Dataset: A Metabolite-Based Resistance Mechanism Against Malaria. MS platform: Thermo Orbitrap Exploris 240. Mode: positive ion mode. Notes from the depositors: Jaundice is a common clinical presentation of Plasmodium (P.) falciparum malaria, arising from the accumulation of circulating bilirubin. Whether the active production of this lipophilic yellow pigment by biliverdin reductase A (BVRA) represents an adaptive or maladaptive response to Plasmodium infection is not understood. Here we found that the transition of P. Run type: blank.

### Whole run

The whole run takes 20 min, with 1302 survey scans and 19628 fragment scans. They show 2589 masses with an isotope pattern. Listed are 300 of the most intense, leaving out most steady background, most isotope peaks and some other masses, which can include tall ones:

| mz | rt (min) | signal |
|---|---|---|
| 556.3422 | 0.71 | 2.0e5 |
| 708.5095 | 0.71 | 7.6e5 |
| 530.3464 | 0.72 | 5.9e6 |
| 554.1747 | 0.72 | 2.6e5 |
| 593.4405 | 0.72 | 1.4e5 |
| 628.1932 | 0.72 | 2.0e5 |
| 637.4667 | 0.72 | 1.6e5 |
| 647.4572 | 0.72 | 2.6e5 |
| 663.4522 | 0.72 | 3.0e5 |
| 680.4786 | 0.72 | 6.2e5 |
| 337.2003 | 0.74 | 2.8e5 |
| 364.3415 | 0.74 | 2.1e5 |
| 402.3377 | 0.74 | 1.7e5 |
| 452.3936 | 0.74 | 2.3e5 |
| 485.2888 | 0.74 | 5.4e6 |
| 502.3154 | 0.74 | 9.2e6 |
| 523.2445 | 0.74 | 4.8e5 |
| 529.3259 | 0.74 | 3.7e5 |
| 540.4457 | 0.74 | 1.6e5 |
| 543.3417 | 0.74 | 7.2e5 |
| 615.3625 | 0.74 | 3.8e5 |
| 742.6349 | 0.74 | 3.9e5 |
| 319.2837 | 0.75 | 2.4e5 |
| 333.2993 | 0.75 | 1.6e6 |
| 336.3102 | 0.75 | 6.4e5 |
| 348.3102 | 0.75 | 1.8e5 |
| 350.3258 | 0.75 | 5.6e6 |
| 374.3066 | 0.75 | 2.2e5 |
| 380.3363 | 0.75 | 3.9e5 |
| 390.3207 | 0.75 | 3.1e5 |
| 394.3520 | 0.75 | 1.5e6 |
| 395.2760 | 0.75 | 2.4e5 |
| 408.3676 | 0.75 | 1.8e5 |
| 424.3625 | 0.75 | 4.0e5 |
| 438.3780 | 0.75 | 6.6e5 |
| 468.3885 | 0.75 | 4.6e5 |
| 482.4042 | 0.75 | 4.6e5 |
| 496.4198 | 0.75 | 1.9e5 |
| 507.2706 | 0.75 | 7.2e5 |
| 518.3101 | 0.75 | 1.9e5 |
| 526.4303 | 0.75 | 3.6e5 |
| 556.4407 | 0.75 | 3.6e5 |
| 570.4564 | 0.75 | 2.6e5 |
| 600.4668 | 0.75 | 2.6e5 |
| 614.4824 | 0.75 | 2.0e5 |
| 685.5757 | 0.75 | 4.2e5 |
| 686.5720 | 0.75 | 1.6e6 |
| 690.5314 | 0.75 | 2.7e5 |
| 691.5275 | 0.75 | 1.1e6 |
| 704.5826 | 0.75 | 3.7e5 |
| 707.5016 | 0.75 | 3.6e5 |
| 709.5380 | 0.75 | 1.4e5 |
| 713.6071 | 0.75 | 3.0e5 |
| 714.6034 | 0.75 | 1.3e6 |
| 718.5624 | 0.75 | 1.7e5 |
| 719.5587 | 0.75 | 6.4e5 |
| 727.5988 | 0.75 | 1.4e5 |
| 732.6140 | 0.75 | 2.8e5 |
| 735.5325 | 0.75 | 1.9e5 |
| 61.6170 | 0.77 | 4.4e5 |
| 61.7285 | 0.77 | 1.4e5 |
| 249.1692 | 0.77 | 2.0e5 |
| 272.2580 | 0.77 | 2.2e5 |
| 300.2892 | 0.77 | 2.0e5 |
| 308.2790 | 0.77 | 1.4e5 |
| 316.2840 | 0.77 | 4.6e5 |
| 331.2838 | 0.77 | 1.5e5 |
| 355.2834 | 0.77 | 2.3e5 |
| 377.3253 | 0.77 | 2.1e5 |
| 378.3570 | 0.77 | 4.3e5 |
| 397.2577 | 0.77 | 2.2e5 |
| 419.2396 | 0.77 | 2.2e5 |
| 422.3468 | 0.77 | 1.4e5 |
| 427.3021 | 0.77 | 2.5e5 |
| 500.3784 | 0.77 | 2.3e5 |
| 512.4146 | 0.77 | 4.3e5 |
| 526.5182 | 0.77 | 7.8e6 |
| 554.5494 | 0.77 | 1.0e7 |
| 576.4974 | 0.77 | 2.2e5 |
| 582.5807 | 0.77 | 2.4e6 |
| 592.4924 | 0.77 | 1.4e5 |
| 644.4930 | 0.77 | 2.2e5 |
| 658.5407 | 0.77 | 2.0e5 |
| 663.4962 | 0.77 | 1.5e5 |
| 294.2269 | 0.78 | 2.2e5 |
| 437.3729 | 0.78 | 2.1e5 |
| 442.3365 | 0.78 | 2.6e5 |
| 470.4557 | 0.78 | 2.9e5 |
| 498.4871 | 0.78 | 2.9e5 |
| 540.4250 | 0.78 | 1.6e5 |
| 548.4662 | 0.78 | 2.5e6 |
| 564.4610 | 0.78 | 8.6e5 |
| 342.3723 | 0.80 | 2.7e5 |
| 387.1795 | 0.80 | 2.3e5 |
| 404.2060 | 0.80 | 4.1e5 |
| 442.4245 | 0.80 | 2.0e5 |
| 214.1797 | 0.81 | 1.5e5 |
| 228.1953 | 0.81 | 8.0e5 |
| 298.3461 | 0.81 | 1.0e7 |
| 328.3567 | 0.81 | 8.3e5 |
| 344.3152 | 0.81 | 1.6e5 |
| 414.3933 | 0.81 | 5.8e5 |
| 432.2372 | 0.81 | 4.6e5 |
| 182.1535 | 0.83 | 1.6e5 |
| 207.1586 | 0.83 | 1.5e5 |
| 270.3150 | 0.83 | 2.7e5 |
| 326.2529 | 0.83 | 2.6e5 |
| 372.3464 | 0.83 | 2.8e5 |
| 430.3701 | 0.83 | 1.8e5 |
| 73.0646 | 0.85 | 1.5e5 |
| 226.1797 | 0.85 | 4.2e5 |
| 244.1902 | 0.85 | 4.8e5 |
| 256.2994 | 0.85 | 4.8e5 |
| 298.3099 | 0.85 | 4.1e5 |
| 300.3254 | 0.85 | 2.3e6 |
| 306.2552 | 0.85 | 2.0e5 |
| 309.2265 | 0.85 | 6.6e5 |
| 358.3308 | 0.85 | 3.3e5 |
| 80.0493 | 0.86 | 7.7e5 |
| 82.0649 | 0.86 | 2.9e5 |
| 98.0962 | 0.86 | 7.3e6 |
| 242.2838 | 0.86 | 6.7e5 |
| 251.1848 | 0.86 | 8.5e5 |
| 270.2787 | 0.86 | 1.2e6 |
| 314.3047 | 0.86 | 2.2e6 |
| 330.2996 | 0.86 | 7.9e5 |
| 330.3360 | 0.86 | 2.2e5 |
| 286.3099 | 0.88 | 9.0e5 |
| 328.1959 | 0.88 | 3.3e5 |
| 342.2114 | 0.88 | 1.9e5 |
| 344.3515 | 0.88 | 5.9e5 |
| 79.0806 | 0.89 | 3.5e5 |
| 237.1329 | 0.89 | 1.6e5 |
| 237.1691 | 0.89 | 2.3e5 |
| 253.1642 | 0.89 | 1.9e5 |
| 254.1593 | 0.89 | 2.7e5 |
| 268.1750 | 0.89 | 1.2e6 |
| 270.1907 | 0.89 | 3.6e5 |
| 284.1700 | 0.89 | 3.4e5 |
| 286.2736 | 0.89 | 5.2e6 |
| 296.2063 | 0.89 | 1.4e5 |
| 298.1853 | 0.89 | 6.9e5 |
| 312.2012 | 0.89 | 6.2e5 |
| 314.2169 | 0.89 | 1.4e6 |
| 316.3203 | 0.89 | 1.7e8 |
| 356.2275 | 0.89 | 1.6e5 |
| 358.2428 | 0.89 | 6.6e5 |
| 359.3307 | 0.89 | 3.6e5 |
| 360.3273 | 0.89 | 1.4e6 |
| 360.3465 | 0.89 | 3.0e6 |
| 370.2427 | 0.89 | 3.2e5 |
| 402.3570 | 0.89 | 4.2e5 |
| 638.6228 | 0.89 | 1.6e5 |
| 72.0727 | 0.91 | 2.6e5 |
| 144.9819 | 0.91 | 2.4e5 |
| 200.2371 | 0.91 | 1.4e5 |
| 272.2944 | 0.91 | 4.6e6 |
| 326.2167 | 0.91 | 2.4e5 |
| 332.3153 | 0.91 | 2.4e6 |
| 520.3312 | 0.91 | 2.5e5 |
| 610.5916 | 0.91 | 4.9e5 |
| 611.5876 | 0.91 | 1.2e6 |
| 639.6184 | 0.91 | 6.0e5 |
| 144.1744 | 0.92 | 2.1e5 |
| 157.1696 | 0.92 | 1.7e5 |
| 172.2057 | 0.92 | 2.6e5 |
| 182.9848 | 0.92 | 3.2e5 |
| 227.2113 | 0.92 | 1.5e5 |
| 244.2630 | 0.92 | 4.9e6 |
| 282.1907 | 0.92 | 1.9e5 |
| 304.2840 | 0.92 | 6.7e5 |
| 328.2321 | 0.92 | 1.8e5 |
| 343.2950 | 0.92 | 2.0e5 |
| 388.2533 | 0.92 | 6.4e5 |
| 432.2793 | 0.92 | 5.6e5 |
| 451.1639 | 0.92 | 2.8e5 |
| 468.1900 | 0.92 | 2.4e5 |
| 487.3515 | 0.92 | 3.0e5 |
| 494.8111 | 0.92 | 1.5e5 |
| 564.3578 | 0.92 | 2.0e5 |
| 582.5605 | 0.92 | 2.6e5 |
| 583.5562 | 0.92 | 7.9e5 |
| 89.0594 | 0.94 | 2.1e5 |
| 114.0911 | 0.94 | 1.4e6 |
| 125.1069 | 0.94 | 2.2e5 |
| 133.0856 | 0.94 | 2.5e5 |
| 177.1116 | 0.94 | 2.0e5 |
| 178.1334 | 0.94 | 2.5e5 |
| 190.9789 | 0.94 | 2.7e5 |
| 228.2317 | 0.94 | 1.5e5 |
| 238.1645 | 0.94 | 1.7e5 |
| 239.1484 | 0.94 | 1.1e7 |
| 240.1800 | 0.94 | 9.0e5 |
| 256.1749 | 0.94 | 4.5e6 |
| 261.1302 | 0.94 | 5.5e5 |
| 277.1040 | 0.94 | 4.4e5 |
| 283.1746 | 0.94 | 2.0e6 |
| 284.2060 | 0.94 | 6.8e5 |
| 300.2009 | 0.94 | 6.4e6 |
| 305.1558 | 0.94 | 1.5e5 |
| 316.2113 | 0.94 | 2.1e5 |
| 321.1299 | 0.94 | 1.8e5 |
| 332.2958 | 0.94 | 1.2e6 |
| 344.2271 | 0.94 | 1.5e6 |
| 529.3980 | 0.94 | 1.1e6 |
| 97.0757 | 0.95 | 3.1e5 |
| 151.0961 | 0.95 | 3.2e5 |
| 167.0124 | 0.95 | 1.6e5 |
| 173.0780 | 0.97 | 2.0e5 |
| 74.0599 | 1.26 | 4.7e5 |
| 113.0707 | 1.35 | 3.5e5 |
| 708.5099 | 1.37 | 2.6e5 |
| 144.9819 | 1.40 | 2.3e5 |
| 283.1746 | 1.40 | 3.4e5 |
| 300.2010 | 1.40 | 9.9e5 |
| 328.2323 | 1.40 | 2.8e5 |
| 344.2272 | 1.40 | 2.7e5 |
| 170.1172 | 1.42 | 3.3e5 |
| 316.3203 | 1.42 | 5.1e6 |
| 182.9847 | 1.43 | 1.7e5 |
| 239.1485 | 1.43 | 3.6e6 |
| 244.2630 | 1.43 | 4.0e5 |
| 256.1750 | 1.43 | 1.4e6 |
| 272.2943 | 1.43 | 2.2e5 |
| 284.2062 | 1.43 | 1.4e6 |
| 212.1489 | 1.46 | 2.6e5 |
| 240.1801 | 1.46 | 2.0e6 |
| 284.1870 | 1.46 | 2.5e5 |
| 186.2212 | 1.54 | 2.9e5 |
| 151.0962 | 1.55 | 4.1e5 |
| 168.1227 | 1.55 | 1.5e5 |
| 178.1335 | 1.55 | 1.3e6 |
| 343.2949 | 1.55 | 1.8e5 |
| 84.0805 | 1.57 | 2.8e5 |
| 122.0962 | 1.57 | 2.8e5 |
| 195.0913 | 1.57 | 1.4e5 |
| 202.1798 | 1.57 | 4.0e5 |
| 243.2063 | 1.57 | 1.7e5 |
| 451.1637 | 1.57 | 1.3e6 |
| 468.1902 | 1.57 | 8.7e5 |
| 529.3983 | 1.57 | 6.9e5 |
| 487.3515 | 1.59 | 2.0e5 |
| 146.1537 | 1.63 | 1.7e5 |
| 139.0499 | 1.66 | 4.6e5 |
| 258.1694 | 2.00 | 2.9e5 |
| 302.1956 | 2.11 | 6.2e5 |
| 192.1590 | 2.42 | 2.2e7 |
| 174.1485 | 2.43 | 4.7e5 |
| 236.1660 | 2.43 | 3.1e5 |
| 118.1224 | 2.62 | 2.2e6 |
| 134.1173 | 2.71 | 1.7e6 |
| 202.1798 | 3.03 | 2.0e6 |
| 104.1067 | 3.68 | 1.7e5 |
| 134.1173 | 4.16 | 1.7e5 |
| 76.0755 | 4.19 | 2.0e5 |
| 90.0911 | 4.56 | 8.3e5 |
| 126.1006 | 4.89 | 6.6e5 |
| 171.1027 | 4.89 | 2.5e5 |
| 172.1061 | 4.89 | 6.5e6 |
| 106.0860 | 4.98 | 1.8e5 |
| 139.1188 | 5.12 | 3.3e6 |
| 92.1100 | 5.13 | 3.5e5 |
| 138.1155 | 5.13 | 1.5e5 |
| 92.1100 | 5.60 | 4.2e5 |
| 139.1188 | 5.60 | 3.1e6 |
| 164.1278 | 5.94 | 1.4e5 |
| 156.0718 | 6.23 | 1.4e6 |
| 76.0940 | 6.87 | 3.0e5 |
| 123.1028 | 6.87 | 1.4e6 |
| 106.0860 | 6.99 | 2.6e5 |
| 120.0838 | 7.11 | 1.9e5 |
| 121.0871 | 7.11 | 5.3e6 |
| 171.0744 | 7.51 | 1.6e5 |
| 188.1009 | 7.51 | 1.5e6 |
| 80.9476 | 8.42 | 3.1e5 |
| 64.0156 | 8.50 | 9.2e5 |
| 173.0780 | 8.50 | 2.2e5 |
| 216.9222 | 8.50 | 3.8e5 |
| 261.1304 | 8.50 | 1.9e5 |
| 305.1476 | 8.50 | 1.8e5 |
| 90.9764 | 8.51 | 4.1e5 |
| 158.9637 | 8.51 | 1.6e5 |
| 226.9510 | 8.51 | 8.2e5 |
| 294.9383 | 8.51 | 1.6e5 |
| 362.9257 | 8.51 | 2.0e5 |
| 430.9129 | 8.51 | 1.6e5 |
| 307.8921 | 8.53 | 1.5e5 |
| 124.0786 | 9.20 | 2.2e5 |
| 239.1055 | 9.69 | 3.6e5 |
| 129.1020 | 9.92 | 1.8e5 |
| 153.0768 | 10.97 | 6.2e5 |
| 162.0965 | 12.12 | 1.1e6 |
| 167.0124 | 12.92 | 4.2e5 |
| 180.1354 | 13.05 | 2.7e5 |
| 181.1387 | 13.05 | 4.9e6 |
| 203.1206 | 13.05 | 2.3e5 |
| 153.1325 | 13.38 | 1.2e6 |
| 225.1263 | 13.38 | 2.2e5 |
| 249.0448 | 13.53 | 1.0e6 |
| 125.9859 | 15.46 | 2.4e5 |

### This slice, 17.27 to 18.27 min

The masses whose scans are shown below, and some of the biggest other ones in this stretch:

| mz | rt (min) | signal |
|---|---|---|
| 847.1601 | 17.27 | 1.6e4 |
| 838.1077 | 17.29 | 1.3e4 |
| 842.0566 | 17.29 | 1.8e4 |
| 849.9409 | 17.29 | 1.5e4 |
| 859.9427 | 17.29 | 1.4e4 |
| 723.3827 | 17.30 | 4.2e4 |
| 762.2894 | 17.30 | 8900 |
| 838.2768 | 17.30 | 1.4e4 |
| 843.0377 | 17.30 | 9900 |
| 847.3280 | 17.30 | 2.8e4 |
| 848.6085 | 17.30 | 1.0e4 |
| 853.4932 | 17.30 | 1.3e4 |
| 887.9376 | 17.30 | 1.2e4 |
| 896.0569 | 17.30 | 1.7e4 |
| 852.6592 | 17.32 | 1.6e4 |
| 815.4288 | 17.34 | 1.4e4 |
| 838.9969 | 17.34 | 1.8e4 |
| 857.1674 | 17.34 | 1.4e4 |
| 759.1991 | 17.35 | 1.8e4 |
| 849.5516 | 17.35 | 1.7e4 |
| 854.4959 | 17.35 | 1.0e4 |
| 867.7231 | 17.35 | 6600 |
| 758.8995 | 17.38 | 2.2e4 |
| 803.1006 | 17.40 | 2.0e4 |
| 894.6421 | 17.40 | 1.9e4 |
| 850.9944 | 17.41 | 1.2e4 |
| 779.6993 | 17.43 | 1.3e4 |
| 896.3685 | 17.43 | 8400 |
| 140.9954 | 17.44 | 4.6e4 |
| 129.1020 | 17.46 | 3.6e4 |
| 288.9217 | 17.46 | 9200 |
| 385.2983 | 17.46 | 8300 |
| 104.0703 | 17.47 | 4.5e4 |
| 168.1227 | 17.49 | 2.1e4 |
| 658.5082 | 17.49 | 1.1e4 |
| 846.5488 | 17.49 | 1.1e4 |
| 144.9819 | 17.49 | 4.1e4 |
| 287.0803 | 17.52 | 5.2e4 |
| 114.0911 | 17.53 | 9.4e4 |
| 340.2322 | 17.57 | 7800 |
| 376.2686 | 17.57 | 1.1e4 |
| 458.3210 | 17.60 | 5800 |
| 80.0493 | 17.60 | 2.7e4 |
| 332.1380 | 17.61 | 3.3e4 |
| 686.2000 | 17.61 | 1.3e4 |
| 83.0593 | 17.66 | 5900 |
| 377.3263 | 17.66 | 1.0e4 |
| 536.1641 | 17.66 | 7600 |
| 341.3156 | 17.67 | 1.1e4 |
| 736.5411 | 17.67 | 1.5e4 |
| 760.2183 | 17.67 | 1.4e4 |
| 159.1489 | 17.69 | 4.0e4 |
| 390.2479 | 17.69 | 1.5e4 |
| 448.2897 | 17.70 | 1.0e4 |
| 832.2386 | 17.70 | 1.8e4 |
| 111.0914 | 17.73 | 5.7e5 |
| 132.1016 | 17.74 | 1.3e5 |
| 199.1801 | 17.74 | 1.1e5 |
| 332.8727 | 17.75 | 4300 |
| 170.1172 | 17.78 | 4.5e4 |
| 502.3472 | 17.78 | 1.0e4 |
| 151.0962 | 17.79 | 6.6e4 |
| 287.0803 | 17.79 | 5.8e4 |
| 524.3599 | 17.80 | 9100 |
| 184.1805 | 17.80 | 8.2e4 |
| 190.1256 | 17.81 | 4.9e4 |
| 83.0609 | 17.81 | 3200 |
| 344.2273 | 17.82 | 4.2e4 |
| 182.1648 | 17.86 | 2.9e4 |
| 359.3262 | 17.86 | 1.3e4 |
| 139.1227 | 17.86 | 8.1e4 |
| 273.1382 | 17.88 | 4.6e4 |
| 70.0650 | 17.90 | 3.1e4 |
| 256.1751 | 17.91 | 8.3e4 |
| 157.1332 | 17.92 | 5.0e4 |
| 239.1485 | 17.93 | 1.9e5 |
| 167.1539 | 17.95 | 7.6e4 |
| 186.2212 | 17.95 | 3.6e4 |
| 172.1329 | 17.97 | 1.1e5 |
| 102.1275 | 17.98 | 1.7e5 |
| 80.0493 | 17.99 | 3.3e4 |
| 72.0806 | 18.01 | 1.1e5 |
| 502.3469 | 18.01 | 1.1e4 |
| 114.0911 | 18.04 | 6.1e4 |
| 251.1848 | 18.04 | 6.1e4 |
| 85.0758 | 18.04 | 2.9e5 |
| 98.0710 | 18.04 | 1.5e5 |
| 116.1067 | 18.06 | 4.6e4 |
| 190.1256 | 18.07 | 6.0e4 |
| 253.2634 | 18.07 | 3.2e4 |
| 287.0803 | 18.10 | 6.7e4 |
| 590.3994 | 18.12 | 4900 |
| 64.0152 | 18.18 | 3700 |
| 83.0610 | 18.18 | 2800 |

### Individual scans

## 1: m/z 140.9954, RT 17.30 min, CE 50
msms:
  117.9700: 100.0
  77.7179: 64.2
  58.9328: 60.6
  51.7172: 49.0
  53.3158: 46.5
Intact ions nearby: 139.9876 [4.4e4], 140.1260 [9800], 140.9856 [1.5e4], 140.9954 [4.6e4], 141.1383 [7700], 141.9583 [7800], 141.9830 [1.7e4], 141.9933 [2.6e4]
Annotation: Reads as inorganic or metal-containing ion. A better scan would help confirm this.

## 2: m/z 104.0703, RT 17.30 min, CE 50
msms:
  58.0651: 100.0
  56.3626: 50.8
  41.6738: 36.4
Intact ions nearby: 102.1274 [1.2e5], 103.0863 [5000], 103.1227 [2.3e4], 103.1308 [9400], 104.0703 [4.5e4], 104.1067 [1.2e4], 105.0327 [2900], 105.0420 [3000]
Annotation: The ion is C4H10NO2+. A better scan would help confirm this.
Assigned peaks:
m/z 58.0651 C3H8N+
Ranked candidates for C4H9NO2 [M+H]+:
N-Ethylglycine, CCNCC(=O)O, p=0.06
Dimethylglycine, CN(C)CC(=O)O, p=0.05
2-aminobutyric acid, CCC(N)C(=O)O, p=0.03
not listed, p=0.86

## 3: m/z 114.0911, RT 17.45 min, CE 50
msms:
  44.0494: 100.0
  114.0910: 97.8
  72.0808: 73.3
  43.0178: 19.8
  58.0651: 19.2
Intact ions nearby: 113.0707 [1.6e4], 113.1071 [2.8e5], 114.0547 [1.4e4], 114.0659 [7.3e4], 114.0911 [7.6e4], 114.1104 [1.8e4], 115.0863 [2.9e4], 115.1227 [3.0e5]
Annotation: Tentative composition C6H12NO+. The spectrum may be mixed.
Assigned peaks:
m/z 43.0178 C2H3O+
m/z 44.0494 C2H6N+
m/z 58.0651 C3H8N+
m/z 72.0808 C4H10N+
m/z 114.0910 C6H12NO+ precursor

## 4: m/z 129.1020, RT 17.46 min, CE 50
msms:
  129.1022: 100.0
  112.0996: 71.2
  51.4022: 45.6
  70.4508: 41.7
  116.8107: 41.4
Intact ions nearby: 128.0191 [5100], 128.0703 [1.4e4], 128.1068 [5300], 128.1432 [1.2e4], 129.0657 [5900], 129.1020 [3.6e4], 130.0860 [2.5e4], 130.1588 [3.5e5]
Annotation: Tentative composition C6H13N2O+. A better scan would help confirm this.

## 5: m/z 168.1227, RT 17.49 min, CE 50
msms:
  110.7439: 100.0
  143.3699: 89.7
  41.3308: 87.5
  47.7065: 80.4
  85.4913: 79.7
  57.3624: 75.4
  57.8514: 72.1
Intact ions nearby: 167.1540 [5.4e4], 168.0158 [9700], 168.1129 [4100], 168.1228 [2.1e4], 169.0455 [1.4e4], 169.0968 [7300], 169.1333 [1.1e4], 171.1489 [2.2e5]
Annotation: The ion is C6H18NO4+. This ion alone may not settle the call. Some main peaks are unassigned, so the spectrum may be mixed. The spectrum may be mixed.

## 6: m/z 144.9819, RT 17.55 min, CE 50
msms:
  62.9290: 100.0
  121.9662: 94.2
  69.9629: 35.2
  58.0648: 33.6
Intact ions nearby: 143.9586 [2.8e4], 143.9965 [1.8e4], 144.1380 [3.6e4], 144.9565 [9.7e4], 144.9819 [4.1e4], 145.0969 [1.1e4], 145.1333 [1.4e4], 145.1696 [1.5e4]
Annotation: Reads as inorganic or metal-containing ion. The spectrum may be mixed.

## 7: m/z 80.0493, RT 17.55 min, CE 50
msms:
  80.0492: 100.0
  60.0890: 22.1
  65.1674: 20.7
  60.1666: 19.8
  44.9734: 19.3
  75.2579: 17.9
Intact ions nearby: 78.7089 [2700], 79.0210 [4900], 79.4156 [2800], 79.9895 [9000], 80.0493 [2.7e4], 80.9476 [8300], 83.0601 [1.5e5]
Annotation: The ion is C5H6N+. Possibly formed in the source.

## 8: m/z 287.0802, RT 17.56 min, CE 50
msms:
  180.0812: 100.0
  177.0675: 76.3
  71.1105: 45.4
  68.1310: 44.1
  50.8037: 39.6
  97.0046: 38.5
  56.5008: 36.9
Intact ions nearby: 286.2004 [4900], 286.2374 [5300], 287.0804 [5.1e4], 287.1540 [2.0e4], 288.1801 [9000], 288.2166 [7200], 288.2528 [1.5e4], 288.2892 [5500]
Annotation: Tentative composition C9H21O6P2+. A better scan would help confirm this.

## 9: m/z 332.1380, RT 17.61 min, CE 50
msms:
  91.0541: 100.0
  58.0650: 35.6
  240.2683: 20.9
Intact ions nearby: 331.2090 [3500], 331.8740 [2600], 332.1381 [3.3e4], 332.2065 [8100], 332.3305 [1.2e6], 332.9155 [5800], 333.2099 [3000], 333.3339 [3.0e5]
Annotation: No confident match or formula. The spectrum may be mixed.

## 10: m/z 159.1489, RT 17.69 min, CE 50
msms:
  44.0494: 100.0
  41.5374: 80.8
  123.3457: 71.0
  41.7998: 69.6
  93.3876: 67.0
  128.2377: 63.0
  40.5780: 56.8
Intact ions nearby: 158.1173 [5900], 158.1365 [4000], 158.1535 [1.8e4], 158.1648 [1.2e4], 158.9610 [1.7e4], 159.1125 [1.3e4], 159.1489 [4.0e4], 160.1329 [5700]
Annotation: The ion is C8H19N2O+. A better scan would help confirm this. Some main peaks are unassigned, so the spectrum may be mixed.

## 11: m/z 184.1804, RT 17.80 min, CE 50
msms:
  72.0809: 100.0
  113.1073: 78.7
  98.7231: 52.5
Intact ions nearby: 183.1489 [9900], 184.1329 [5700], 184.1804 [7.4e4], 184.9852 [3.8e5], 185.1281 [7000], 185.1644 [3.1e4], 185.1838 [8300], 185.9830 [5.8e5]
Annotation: The ion is C10H22N3+.
Assigned peaks:
m/z 72.0809 C4H10N+
m/z 113.1073 C6H13N2+

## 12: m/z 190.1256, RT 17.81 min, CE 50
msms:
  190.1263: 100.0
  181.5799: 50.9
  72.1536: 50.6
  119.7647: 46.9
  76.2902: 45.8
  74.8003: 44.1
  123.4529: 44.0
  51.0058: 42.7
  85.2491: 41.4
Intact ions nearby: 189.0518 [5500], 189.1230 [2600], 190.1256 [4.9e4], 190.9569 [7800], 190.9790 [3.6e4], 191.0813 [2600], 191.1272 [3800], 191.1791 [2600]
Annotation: The ion is C9H20NOS+. A better scan would help confirm this. Some main peaks are unassigned, so the spectrum may be mixed.

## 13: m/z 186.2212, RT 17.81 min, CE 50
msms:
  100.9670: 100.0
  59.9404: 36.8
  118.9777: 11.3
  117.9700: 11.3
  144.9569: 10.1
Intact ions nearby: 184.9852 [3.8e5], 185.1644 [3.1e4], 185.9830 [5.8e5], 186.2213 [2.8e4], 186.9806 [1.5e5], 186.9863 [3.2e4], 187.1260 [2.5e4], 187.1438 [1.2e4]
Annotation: The ion is C12H28N+. A better scan would help confirm this. Some main peaks are unassigned, so the spectrum may be mixed. The spectrum may be mixed.

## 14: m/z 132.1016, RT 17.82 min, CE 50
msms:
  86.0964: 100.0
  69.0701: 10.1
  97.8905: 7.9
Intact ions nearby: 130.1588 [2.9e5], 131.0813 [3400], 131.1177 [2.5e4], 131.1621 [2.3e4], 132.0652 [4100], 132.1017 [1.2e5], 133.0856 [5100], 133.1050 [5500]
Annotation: Likely formula C6H13NO2 ([M+H]+, ion C6H14NO2+). Class: Carboxylic acids and derivatives.
Assigned peaks:
m/z 69.0701 C5H9+
m/z 86.0964 C5H12N+
Ranked candidates for C6H13NO2 [M+H]+:
Isoleucine, CCC(C)C(N)C(=O)O, p=0.26
Leucine, CC(C)CC(N)C(=O)O, p=0.13
Norleucine, CCCCC(N)C(=O)O, p=0.03
not listed, p=0.58

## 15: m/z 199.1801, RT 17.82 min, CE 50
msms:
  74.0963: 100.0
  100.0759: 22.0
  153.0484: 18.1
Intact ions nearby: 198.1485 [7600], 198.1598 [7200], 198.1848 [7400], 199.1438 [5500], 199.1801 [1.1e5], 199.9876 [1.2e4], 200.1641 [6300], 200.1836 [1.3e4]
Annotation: Likely formula C11H22N2O ([M+H]+, ion C11H23N2O+). Class: Organic carbonic acids and derivatives.
Assigned peaks:
m/z 74.0963 C4H12N+
m/z 100.0759 C5H10NO+
Ranked candidates for C11H22N2O [M+H]+:
3-cyclohexyl-1,1-diethylurea, CCN(CC)C(=O)NC1CCCCC1, p=0.28
not listed, p=0.72

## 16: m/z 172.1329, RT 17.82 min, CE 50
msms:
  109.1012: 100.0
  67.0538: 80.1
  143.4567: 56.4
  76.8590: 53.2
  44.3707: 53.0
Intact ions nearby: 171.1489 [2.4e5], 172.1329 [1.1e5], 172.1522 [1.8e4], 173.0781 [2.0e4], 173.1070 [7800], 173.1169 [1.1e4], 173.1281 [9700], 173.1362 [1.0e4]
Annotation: The ion is C9H18NO2+.
Assigned peaks:
m/z 67.0538 C5H7+
m/z 109.1012 C8H13+

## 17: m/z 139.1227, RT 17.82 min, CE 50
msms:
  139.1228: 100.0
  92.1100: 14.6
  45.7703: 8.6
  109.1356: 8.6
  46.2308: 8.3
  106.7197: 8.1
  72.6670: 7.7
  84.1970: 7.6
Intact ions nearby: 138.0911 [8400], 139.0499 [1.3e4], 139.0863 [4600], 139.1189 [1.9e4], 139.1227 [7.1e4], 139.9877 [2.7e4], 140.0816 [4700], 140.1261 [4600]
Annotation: The ion is C8H15N2+. A better scan would help confirm this.

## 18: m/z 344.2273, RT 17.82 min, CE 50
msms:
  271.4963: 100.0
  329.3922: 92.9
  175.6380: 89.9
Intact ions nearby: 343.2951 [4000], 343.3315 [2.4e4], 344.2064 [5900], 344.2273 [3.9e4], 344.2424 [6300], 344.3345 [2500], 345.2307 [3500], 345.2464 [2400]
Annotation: Tentative composition C14H34NO8+. A better scan would help confirm this. Some main peaks are unassigned, so the spectrum may be mixed.

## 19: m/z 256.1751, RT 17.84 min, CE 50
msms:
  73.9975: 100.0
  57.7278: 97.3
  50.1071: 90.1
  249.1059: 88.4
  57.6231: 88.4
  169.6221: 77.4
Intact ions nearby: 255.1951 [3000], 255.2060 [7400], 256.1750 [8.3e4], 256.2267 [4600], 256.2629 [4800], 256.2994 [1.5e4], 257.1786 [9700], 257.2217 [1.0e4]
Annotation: Tentative composition C10H26NO6+. This ion alone may not settle the call. Some main peaks are unassigned, so the spectrum may be mixed.

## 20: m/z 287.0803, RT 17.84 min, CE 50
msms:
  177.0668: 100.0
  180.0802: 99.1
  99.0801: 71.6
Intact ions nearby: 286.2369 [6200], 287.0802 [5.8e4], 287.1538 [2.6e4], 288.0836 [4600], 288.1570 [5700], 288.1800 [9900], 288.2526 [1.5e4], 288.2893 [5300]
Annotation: [M+H]+ of C9H20O6P2; best candidate, uncertain: CCC1(COP(C)(=O)OC)COP(C)(=O)OC1. A better scan would help confirm this.
Assigned peaks:
m/z 99.0801 C6H11O+
m/z 177.0668 C7H14O3P+
Ranked candidates for C9H20O6P2 [M+H]+:
CCC1(COP(C)(=O)OC)COP(C)(=O)OC1, p=0.55
not listed, p=0.45

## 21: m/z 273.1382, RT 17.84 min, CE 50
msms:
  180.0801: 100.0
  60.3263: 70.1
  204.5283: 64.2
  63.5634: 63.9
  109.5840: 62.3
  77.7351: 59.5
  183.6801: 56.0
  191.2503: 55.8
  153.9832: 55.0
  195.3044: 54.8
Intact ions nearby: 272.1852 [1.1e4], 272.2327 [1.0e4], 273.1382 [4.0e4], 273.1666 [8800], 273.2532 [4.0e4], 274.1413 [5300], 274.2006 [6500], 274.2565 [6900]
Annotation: The ion is C19H17N2+. A better scan would help confirm this. Some main peaks are unassigned, so the spectrum may be mixed. The spectrum may be mixed.

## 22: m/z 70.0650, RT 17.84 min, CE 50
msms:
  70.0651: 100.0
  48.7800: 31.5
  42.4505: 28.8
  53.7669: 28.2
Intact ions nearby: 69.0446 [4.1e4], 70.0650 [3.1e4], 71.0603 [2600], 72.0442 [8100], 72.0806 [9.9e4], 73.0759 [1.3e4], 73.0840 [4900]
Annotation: The ion is C4H8N+. This ion alone may not settle the call.

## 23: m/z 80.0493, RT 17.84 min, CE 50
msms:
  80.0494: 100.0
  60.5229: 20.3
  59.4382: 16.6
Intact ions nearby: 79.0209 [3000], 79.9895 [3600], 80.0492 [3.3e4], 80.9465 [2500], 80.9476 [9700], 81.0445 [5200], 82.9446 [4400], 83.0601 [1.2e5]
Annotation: Tentative composition C5H6N+. Possibly formed in the source.

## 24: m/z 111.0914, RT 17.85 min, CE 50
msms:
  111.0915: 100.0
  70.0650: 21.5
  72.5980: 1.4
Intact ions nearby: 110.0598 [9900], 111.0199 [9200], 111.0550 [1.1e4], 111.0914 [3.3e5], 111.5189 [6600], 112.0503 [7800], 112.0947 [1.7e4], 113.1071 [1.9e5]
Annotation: The ion is C6H11N2+. A better scan would help confirm this.
Assigned peaks:
m/z 70.0650 C4H8N+
m/z 111.0915 C6H11N2+ precursor

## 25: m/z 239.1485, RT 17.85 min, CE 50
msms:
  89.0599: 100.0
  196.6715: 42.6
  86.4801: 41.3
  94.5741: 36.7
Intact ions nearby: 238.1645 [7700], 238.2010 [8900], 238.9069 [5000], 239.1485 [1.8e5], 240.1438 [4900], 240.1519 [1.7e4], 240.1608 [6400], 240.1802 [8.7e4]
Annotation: The ion is C10H23O6+. A better scan would help confirm this. Some main peaks are unassigned, so the spectrum may be mixed.

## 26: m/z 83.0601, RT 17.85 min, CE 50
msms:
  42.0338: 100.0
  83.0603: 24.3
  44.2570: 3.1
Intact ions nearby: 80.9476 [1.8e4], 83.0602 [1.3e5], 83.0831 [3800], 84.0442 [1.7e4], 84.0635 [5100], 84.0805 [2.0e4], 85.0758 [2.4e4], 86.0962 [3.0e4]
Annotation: The ion is C4H7N2+. A better scan would help confirm this.
Assigned peaks:
m/z 42.0338 C2H4N+
m/z 83.0603 C4H7N2+ precursor

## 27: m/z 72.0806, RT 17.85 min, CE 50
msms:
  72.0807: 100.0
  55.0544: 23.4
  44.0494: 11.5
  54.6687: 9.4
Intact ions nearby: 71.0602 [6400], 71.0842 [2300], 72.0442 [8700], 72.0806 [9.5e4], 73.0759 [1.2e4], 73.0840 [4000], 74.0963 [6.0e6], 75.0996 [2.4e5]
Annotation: Likely formula C4H9N ([M+H]+, ion C4H10N+).
Assigned peaks:
m/z 44.0494 C2H6N+
m/z 55.0544 C4H7+
m/z 72.0807 C4H10N+ precursor
Ranked candidates for C4H9N [M+H]+:
Pyrrolidine, C1CCNC1, p=0.18
butan-1-imine, CCCC=N, p=0.03
not listed, p=0.79

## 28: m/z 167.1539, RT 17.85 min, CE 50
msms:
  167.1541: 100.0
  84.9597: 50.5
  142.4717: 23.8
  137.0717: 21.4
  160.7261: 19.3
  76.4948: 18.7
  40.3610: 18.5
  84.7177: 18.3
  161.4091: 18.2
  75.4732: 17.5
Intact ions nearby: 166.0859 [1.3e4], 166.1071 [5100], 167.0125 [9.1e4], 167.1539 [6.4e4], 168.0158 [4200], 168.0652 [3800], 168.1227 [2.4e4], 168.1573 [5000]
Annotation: Tentative composition C10H19N2+. A better scan would help confirm this. Some main peaks are unassigned, so the spectrum may be mixed. The spectrum may be mixed.

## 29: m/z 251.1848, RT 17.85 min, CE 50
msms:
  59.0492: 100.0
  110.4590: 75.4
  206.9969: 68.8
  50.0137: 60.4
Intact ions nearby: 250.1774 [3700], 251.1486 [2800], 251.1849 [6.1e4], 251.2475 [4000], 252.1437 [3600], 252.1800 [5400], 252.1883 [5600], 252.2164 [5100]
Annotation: Tentative composition C12H27O5+.

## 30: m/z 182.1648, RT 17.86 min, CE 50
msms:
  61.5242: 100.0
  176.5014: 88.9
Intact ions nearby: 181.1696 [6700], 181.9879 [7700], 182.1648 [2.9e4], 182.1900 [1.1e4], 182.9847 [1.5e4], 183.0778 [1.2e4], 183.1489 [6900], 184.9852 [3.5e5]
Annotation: The ion is C10H20N3+. A better scan would help confirm this. Some main peaks are unassigned, so the spectrum may be mixed. The spectrum may be mixed.

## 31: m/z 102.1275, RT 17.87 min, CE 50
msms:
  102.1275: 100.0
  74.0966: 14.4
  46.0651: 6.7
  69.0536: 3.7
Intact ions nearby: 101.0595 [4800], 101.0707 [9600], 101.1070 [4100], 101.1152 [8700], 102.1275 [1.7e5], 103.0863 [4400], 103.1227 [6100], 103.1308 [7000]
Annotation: Likely formula C6H15N ([M+H]+, ion C6H16N+). Class: Organonitrogen compounds.
Assigned peaks:
m/z 46.0651 C2H8N+
m/z 74.0966 C4H12N+
m/z 102.1275 C6H16N+ precursor
Ranked candidates for C6H15N [M+H]+:
Triethylamine, CCN(CC)CC, p=0.30
hexylamine, CCCCCCN, p=0.04
not listed, p=0.66

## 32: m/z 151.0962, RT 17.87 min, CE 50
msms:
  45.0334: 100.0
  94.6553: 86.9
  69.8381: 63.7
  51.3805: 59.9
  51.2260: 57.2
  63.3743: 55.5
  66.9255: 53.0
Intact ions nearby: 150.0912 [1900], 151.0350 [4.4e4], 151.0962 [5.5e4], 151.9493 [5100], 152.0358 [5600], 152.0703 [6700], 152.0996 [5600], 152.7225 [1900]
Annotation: The ion is C6H15O4+. Some main peaks are unassigned, so the spectrum may be mixed.

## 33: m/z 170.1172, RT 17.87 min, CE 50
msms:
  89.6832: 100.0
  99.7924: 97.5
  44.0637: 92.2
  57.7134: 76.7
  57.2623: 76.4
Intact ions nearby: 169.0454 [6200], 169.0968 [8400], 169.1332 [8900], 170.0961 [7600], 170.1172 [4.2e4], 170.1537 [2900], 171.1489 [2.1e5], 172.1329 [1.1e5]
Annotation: Tentative composition C9H16NO2+. A better scan would help confirm this. Some main peaks are unassigned, so the spectrum may be mixed.

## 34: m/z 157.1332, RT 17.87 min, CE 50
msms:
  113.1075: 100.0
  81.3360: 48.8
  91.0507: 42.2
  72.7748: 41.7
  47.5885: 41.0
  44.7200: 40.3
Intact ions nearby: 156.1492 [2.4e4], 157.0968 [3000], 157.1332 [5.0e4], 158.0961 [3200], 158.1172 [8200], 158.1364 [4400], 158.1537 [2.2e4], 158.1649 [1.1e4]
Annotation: The ion is C8H17N2O+. A better scan would help confirm this. Some main peaks are unassigned, so the spectrum may be mixed.

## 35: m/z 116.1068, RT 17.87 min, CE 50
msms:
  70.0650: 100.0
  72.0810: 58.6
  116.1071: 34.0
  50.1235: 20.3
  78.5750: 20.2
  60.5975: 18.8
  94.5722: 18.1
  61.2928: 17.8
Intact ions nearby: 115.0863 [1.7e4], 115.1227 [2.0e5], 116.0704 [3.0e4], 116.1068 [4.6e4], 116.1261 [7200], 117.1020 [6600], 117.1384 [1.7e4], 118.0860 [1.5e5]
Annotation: The ion is C6H14NO+.
Assigned peaks:
m/z 70.0650 C4H8N+
m/z 72.0810 C4H10N+
m/z 116.1071 C6H14NO+ precursor

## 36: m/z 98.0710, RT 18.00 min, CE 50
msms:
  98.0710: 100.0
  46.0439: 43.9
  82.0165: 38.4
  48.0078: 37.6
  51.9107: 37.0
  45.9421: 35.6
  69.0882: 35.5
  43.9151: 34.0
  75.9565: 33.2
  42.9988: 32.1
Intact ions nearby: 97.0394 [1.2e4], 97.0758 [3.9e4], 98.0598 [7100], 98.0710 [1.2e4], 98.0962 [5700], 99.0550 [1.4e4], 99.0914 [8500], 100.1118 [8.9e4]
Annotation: The ion is C4H8N3+. A better scan would help confirm this. Some main peaks are unassigned, so the spectrum may be mixed. The spectrum may be mixed.

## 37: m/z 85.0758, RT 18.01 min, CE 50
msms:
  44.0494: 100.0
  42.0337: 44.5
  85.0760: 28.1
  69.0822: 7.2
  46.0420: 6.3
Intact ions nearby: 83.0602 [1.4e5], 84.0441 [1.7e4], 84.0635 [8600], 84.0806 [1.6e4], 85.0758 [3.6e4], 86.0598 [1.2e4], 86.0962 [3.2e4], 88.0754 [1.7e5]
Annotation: Tentative composition C4H9N2+.
Assigned peaks:
m/z 42.0337 C2H4N+
m/z 44.0494 C2H6N+
m/z 85.0760 C4H9N2+ precursor

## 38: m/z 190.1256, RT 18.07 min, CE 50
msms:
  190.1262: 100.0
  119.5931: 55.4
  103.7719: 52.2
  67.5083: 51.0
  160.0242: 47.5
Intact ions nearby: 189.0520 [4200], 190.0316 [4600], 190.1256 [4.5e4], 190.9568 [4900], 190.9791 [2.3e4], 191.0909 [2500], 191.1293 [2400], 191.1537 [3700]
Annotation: Tentative composition C9H20NOS+. A better scan would help confirm this. Some main peaks are unassigned, so the spectrum may be mixed.

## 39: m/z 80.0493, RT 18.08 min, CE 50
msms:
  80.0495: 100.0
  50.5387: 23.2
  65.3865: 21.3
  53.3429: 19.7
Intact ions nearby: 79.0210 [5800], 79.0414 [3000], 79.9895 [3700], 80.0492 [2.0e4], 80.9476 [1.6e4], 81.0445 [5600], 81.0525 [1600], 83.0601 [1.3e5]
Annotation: Tentative composition C5H6N+. Possibly formed in the source.

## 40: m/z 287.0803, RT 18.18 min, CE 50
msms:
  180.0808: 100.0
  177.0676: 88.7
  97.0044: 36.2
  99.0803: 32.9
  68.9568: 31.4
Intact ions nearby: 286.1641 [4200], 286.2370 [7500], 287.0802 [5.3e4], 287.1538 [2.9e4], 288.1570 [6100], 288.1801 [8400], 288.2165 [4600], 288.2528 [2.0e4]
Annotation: Tentative composition C9H21O6P2+. A better scan would help confirm this.
Assigned peaks:
m/z 97.0044 CH6O3P+
m/z 99.0803 C6H11O+
m/z 177.0676 C7H14O3P+

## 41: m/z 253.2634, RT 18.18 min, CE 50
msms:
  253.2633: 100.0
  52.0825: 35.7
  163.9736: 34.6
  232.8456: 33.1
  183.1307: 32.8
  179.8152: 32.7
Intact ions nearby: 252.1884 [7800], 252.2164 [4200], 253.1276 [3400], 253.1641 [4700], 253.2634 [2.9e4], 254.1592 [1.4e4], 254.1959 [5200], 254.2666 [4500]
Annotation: Tentative composition C16H33N2+. A better scan would help confirm this. Some main peaks are unassigned, so the spectrum may be mixed.

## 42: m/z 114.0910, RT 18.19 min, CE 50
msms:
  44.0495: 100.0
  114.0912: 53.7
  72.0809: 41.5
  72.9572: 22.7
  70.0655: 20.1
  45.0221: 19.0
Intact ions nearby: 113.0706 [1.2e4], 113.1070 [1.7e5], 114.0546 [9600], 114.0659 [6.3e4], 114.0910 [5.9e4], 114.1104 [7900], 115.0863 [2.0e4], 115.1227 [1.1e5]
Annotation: Likely formula C6H11NO ([M+H]+, ion C6H12NO+). The spectrum may be mixed.
Assigned peaks:
m/z 44.0495 C2H6N+
m/z 70.0655 C4H8N+
m/z 72.0809 C4H10N+
m/z 114.0912 C6H12NO+ precursor

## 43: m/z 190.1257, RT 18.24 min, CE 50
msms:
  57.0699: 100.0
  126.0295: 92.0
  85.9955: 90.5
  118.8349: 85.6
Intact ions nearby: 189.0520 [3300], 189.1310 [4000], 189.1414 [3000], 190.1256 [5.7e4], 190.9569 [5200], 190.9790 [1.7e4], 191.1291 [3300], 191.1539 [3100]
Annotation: Tentative composition C9H20NOS+. Some main peaks are unassigned, so the spectrum may be mixed.

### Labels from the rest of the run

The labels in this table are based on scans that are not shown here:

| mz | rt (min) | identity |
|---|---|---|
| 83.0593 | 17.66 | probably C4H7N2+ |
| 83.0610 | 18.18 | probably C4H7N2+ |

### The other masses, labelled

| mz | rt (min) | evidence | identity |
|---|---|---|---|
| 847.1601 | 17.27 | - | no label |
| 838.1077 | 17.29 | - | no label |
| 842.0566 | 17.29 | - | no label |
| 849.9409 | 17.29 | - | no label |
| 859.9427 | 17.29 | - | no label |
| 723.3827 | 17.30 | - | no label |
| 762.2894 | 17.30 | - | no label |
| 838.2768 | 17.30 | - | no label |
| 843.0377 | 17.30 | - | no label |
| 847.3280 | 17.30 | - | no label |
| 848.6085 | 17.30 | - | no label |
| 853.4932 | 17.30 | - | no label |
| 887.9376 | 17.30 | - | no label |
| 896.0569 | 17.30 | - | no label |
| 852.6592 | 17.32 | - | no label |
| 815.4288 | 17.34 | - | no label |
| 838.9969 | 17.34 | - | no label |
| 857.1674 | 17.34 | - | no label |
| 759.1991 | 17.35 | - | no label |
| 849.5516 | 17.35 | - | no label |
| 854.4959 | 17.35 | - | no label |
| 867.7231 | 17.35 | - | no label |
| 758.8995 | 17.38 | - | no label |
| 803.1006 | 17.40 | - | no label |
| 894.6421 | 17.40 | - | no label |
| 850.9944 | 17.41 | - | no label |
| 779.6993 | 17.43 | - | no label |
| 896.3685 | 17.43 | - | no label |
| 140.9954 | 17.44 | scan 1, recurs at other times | probably an inorganic or metal-containing ion (perhaps background, or a peak's tail) |
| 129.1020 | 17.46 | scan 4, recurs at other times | tentatively C6H13N2O+ (perhaps background, or a peak's tail) |
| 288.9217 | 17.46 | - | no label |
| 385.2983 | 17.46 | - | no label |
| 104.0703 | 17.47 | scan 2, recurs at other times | probably C4H10NO2+ (perhaps background, or a peak's tail) |
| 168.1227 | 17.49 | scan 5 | probably C6H18NO4+ (the spectrum may be mixed) |
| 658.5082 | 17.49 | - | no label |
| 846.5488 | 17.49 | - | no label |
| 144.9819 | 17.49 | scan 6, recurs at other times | probably an inorganic or metal-containing ion (perhaps background, or a peak's tail) |
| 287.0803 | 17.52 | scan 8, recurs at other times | tentatively C9H21O6P2+ (perhaps background, or a peak's tail) |
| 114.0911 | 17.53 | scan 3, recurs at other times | tentatively C6H12NO+ (the spectrum may be mixed) (perhaps background, or a peak's tail) |
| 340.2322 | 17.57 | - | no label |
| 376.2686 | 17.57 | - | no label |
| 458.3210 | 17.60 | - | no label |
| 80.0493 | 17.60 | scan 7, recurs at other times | probably C5H6N+ (perhaps background, or a peak's tail) |
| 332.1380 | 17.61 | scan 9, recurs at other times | no label (perhaps background, or a peak's tail) |
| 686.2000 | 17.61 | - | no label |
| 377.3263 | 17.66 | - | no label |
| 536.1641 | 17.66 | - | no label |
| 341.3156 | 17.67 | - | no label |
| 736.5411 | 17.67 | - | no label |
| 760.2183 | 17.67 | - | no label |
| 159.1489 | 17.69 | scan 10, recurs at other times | probably C8H19N2O+ (the spectrum may be mixed) (perhaps background, or a peak's tail) |
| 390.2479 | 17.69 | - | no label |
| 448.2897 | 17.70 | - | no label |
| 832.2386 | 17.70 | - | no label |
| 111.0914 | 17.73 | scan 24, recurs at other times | probably C6H11N2+ (perhaps background, or a peak's tail) |
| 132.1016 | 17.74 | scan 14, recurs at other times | probably C6H13NO2 [M+H]+ (perhaps background, or a peak's tail) |
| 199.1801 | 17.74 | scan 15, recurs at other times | probably C11H22N2O [M+H]+ (perhaps background, or a peak's tail) |
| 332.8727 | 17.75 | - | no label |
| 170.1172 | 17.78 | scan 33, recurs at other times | tentatively C9H16NO2+ (the spectrum may be mixed) (perhaps background, or a peak's tail) |
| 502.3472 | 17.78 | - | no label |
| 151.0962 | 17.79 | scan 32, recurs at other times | probably C6H15O4+ (the spectrum may be mixed) (perhaps background, or a peak's tail) |
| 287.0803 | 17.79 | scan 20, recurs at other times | tentatively CCC1(COP(C)(=O)OC)COP(C)(=O)OC1, C9H20O6P2 [M+H]+, usually a lab contaminant (perhaps background, or a peak's tail) |
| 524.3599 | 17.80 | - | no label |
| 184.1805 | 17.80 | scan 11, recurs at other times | C10H22N3+ (perhaps background, or a peak's tail) |
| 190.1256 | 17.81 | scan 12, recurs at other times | probably C9H20NOS+ (the spectrum may be mixed) (perhaps background, or a peak's tail) |
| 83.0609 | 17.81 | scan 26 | probably C4H7N2+ |
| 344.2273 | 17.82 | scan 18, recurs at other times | tentatively C14H34NO8+ (the spectrum may be mixed) (perhaps background, or a peak's tail) |
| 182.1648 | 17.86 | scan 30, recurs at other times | probably C10H20N3+ (the spectrum may be mixed) (perhaps background, or a peak's tail) |
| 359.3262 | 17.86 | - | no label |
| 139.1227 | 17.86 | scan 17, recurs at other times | probably C8H15N2+ (perhaps background, or a peak's tail) |
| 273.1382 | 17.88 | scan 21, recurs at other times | probably C19H17N2+ (the spectrum may be mixed) (perhaps background, or a peak's tail) |
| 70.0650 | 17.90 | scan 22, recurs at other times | probably C4H8N+ (perhaps background, or a peak's tail) |
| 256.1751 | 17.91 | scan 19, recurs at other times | tentatively C10H26NO6+ (the spectrum may be mixed) (perhaps background, or a peak's tail) |
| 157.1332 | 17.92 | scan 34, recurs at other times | probably C8H17N2O+ (the spectrum may be mixed) (perhaps background, or a peak's tail) |
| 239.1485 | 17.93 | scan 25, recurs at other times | probably C10H23O6+ (the spectrum may be mixed) (perhaps background, or a peak's tail) |
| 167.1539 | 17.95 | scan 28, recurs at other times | tentatively C10H19N2+ (the spectrum may be mixed) (perhaps background, or a peak's tail) |
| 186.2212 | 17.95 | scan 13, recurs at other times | probably C12H28N+ (the spectrum may be mixed) (perhaps background, or a peak's tail) |
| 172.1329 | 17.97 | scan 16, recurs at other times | C9H18NO2+ (perhaps background, or a peak's tail) |
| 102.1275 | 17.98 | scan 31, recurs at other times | probably C6H15N [M+H]+ (perhaps background, or a peak's tail) |
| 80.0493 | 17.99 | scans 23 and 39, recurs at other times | tentatively C5H6N+ (perhaps background, or a peak's tail) |
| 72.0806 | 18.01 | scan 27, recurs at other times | probably C4H9N [M+H]+ (perhaps background, or a peak's tail) |
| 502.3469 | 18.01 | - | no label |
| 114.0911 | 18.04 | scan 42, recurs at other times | probably C6H11NO [M+H]+ (the spectrum may be mixed) (perhaps background, or a peak's tail) |
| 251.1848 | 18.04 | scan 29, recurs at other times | tentatively C12H27O5+ (perhaps background, or a peak's tail) |
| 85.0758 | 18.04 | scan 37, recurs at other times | tentatively C4H9N2+ (perhaps background, or a peak's tail) |
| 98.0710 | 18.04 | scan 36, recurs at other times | probably C4H8N3+ (the spectrum may be mixed) (perhaps background, or a peak's tail) |
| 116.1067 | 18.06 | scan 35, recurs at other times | C6H14NO+ (perhaps background, or a peak's tail) |
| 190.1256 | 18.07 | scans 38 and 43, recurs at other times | tentatively C9H20NOS+ (the spectrum may be mixed) (perhaps background, or a peak's tail) |
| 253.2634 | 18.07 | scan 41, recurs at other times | tentatively C16H33N2+ (the spectrum may be mixed) (perhaps background, or a peak's tail) |
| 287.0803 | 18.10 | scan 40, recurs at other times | tentatively C9H21O6P2+ (perhaps background, or a peak's tail) |
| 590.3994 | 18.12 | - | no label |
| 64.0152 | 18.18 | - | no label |